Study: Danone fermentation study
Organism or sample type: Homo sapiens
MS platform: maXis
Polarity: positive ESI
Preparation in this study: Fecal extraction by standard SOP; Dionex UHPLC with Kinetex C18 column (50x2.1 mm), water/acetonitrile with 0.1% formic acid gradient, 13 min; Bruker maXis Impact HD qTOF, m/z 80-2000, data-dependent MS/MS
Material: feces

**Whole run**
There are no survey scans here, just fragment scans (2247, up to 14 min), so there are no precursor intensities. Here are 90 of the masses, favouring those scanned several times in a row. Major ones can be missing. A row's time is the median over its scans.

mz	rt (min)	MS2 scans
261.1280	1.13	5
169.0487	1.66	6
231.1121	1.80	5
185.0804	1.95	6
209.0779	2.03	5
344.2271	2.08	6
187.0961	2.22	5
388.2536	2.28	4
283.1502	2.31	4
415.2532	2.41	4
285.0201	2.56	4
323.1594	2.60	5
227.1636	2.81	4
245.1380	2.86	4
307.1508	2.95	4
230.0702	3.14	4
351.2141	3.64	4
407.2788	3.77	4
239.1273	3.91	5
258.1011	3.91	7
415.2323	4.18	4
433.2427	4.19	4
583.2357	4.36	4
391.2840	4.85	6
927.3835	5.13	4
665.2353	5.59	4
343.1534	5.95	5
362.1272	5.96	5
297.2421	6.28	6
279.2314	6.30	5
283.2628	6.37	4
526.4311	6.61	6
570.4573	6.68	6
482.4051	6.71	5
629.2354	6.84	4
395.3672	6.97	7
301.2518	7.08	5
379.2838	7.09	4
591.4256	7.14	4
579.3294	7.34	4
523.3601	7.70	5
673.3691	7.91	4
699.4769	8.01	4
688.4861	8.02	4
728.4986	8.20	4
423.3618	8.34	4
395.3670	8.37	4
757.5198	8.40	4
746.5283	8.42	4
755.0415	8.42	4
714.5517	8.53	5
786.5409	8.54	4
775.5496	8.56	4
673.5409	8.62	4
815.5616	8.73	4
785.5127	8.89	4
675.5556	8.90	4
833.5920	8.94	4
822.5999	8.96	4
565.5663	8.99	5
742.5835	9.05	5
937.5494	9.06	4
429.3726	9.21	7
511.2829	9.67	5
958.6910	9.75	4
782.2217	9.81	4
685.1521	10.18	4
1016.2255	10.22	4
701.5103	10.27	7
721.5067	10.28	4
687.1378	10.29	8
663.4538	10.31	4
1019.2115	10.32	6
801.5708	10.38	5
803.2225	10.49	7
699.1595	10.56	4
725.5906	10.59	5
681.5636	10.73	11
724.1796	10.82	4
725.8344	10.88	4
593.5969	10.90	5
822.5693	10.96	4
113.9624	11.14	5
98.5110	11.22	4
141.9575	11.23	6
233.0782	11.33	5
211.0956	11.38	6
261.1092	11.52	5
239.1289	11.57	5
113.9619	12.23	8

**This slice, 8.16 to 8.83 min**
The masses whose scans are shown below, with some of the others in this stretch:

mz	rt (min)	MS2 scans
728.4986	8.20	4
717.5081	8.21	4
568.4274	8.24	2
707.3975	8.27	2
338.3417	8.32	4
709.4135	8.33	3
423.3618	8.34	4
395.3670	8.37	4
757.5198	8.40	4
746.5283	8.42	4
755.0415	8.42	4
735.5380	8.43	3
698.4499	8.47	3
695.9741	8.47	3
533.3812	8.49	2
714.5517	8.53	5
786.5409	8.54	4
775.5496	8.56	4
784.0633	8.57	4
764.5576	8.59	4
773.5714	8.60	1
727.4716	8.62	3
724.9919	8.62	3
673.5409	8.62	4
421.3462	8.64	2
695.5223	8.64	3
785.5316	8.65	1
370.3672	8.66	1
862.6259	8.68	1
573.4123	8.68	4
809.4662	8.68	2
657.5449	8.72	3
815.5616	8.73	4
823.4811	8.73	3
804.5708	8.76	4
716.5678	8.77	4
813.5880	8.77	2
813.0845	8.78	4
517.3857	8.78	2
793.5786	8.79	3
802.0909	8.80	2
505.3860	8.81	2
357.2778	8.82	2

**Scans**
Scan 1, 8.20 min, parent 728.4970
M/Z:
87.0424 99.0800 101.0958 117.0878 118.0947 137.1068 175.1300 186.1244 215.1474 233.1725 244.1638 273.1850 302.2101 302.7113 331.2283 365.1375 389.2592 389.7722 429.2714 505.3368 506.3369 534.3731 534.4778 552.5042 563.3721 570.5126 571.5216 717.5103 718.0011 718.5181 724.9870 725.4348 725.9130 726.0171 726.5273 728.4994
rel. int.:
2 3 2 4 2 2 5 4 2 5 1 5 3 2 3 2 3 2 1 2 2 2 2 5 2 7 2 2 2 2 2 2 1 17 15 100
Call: Low-mass fragments fit 137.1068 C8H13N2+, 101.0958 C6H13O+, 99.0800 C6H11O+.

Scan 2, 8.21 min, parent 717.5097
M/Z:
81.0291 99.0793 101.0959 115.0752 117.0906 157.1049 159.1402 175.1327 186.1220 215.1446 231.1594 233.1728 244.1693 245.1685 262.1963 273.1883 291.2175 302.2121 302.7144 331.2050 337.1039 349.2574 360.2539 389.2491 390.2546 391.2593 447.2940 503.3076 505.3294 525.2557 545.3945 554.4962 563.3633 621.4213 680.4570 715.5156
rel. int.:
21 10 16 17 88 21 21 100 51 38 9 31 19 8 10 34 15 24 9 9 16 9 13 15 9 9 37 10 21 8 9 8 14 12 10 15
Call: Low-mass fragments fit 117.0906 C6H13O2+, 115.0752 C6H11O2+, 101.0959 C6H13O+.

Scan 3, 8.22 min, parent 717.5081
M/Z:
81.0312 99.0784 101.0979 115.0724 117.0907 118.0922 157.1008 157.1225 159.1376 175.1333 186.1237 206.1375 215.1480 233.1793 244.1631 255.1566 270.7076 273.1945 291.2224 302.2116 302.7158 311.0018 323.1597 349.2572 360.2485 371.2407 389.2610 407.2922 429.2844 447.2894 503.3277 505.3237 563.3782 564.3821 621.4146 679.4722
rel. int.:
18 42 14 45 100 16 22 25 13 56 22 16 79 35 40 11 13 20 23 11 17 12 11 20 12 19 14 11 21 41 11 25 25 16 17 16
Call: Low-mass fragments fit 159.1376 C9H19O2+, 157.1008 C12H13+, 117.0907 C6H13O2+.

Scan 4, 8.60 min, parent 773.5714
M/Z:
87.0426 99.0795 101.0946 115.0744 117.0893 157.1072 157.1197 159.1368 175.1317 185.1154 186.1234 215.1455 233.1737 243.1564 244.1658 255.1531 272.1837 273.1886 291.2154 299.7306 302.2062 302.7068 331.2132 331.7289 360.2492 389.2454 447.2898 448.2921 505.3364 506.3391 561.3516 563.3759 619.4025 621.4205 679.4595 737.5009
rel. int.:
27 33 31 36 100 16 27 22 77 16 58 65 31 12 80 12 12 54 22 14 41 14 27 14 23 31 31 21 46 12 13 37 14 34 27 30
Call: Low-mass fragments fit 159.1368 C9H19O2+, 157.1072 C6H13N4O+, 115.0744 C6H11O2+.

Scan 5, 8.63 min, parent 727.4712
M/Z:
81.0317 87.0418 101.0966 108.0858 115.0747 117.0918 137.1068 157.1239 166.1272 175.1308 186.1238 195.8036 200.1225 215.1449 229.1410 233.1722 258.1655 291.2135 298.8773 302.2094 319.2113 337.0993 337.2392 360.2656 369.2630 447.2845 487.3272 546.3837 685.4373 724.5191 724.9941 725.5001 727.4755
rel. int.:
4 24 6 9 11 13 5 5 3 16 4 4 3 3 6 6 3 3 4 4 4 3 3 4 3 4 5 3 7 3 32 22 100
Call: Low-mass fragments fit 137.1068 C8H13N2+, 115.0747 C6H11O2+.

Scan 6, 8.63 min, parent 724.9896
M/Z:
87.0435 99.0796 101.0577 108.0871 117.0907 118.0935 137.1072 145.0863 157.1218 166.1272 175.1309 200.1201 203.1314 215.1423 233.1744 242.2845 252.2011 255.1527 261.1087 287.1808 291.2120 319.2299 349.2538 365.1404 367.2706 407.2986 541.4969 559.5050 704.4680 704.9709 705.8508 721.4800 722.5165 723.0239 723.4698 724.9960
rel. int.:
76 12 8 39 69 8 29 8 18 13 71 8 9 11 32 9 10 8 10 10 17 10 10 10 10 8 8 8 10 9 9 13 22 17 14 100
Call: Low-mass fragments fit 157.1218 C9H17O2+, 137.1072 C8H13N2+, 117.0907 C6H13O2+, 99.0796 C6H11O+, 87.0435 C4H7O2+.

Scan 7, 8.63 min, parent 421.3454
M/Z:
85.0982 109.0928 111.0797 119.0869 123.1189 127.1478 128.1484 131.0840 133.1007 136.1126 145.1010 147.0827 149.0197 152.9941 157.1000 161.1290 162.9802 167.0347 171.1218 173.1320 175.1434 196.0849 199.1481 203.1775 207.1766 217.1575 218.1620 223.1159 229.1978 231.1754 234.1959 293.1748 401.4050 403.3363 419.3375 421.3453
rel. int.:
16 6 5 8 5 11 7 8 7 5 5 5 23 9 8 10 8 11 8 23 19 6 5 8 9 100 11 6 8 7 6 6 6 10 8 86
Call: Tentative composition C30H45O+.
Peaks: 111.0797: C7H11O+ | 127.1478: C9H19+ | 131.0840: C10H11+ | 133.1007: C10H13+ | 145.1010: C11H13+ | 157.1000: C12H13+ | 173.1320: C13H17+ | 199.1481: C15H19+ | 203.1775: C15H23+ | 217.1575: C15H21O+ | 421.3453: precursor

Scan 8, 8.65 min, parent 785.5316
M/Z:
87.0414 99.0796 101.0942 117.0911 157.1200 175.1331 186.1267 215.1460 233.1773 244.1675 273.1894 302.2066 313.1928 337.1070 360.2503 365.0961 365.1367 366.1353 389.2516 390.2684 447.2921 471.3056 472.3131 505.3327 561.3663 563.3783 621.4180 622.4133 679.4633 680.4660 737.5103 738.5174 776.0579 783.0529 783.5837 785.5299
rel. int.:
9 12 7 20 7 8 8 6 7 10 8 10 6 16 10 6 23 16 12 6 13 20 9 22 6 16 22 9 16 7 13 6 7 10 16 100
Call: Low-mass fragments fit 99.0796 C6H11O+.

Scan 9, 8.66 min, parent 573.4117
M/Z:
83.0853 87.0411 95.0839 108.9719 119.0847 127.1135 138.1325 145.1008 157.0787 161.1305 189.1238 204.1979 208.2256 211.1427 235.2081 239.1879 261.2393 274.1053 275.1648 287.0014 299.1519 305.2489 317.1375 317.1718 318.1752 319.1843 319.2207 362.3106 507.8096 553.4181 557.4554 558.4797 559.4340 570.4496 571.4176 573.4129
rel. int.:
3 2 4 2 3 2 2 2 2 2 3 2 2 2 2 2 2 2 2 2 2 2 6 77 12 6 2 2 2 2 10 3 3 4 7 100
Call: Tentative composition C33H58NaO6+.
Peaks: 83.0853: C6H11+ | 317.1718: C17H26NaO4+ | 573.4129: precursor

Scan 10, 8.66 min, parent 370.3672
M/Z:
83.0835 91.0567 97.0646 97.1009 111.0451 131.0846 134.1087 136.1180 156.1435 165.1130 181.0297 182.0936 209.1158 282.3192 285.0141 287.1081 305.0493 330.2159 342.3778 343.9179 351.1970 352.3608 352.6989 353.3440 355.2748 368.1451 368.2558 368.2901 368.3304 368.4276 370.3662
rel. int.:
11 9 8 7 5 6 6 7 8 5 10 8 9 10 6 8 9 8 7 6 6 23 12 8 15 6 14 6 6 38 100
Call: Tentative composition C23H48NO2+.

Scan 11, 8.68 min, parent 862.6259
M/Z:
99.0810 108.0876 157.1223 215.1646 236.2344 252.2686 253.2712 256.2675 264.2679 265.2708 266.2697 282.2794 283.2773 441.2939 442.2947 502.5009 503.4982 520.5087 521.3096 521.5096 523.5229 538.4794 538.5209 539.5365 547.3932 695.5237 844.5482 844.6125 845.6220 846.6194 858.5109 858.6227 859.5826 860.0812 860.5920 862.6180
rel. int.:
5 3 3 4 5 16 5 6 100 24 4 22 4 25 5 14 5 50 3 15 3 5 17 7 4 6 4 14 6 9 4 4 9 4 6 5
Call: Composition C46H88NO13+; not identified further. A better scan would help confirm this.

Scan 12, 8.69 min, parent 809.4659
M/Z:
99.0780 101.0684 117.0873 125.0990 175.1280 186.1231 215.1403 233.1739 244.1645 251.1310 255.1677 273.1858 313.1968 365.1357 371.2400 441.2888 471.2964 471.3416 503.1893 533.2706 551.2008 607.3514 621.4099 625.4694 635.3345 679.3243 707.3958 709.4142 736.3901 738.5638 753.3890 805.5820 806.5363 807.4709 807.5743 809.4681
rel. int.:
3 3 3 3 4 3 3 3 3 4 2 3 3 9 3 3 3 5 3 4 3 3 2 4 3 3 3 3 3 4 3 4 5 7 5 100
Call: Tentative composition C43H69O14+. A better scan would help confirm this.

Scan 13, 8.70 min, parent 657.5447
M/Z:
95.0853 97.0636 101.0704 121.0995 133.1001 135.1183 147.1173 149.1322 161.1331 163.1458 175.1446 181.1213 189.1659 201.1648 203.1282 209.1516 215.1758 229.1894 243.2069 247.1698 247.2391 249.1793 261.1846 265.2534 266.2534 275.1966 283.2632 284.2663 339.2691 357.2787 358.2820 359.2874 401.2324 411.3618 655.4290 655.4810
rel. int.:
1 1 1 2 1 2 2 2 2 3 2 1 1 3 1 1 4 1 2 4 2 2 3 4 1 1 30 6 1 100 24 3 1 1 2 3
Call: Tentative composition C42H73O5+. A better scan would help confirm this.

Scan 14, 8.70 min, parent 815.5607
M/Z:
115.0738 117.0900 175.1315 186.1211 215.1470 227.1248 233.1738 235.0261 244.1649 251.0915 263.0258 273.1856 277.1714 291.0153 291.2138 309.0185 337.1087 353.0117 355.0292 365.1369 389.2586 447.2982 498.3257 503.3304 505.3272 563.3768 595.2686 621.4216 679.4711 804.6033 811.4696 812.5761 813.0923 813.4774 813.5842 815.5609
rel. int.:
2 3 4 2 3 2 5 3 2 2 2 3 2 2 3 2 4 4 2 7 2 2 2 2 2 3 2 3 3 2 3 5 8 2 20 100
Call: Tentative composition C42H82NNaO10P+. What was isolated is the M+1 isotope of that ion.

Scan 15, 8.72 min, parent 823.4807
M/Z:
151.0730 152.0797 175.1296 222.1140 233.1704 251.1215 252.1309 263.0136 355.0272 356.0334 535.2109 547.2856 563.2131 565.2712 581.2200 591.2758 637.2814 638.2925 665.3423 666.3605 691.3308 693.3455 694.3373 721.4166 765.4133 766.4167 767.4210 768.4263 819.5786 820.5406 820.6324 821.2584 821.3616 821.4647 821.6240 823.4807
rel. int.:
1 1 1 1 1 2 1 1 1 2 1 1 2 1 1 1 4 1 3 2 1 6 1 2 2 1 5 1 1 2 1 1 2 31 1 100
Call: Composition C42H72NaO14+; not identified further. A better scan would help confirm this.

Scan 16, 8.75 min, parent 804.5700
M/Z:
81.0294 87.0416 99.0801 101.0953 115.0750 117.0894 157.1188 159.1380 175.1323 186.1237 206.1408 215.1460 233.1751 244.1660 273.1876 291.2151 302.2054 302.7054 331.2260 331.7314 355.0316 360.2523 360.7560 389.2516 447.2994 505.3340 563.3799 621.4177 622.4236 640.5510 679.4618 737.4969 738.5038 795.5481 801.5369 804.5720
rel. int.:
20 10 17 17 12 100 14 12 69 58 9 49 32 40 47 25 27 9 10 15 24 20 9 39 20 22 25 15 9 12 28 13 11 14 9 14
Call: Low-mass fragments fit 115.0750 C6H11O2+, 101.0953 C6H13O+, 99.0801 C6H11O+.

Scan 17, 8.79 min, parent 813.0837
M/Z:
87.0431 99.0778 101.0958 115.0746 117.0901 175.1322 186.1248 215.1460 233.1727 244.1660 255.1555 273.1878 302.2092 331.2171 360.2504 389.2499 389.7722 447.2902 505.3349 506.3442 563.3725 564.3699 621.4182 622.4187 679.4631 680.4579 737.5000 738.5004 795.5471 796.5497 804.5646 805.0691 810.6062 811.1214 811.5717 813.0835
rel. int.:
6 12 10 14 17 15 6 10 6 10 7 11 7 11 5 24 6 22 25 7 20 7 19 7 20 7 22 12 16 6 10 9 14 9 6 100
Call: Low-mass fragments fit 117.0901 C6H13O2+, 115.0746 C6H11O2+, 101.0958 C6H13O+, 87.0431 C4H7O2+.

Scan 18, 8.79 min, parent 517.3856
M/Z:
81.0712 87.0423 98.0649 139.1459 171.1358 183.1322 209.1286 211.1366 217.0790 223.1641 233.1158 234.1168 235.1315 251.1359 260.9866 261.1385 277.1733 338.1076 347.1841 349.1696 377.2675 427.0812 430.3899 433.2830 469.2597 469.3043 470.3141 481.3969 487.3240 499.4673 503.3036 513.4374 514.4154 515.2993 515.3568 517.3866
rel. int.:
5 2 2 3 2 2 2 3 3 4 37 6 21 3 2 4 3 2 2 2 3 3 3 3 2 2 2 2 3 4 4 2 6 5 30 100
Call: Composition C30H54NaO5+; not identified further. A better scan would help confirm this.

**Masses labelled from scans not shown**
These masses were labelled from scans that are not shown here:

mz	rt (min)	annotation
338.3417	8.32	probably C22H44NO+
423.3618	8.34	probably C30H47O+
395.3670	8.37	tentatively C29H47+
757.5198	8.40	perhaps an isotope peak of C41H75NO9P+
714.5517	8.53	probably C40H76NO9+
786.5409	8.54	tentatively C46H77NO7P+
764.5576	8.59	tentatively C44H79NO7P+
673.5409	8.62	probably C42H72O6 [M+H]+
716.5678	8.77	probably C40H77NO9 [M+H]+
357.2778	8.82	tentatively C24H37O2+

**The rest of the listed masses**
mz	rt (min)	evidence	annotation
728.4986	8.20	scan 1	not assigned
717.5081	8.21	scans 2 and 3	not assigned
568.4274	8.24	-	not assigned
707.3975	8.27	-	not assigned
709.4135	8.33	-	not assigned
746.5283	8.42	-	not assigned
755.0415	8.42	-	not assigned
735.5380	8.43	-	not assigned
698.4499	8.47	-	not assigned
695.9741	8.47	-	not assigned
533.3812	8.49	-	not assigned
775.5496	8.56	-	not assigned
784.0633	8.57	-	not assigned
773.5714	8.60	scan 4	not assigned
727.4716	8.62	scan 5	not assigned
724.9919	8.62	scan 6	not assigned
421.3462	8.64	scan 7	tentatively C30H45O+
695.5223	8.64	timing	probably [M+Na]+ of the molecule that gives 673.5409 (C42H72O6)
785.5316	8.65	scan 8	not assigned
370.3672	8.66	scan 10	tentatively C23H48NO2+
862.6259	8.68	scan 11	probably C46H88NO13+
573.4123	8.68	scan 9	tentatively C33H58NaO6+
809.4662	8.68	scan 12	tentatively C43H69O14+
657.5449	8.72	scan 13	tentatively C42H73O5+
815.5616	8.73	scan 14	perhaps an isotope peak of C42H82NNaO10P+
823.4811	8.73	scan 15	probably C42H72NaO14+
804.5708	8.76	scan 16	not assigned
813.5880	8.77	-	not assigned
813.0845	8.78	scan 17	not assigned
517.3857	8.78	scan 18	probably C30H54NaO5+
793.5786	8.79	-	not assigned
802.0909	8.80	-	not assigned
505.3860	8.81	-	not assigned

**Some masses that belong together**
- At 8.62 min, 2 masses probably come from one molecule, C42H72O6: 673.5409 [M+H]+ and 695.5223 [M+Na]+.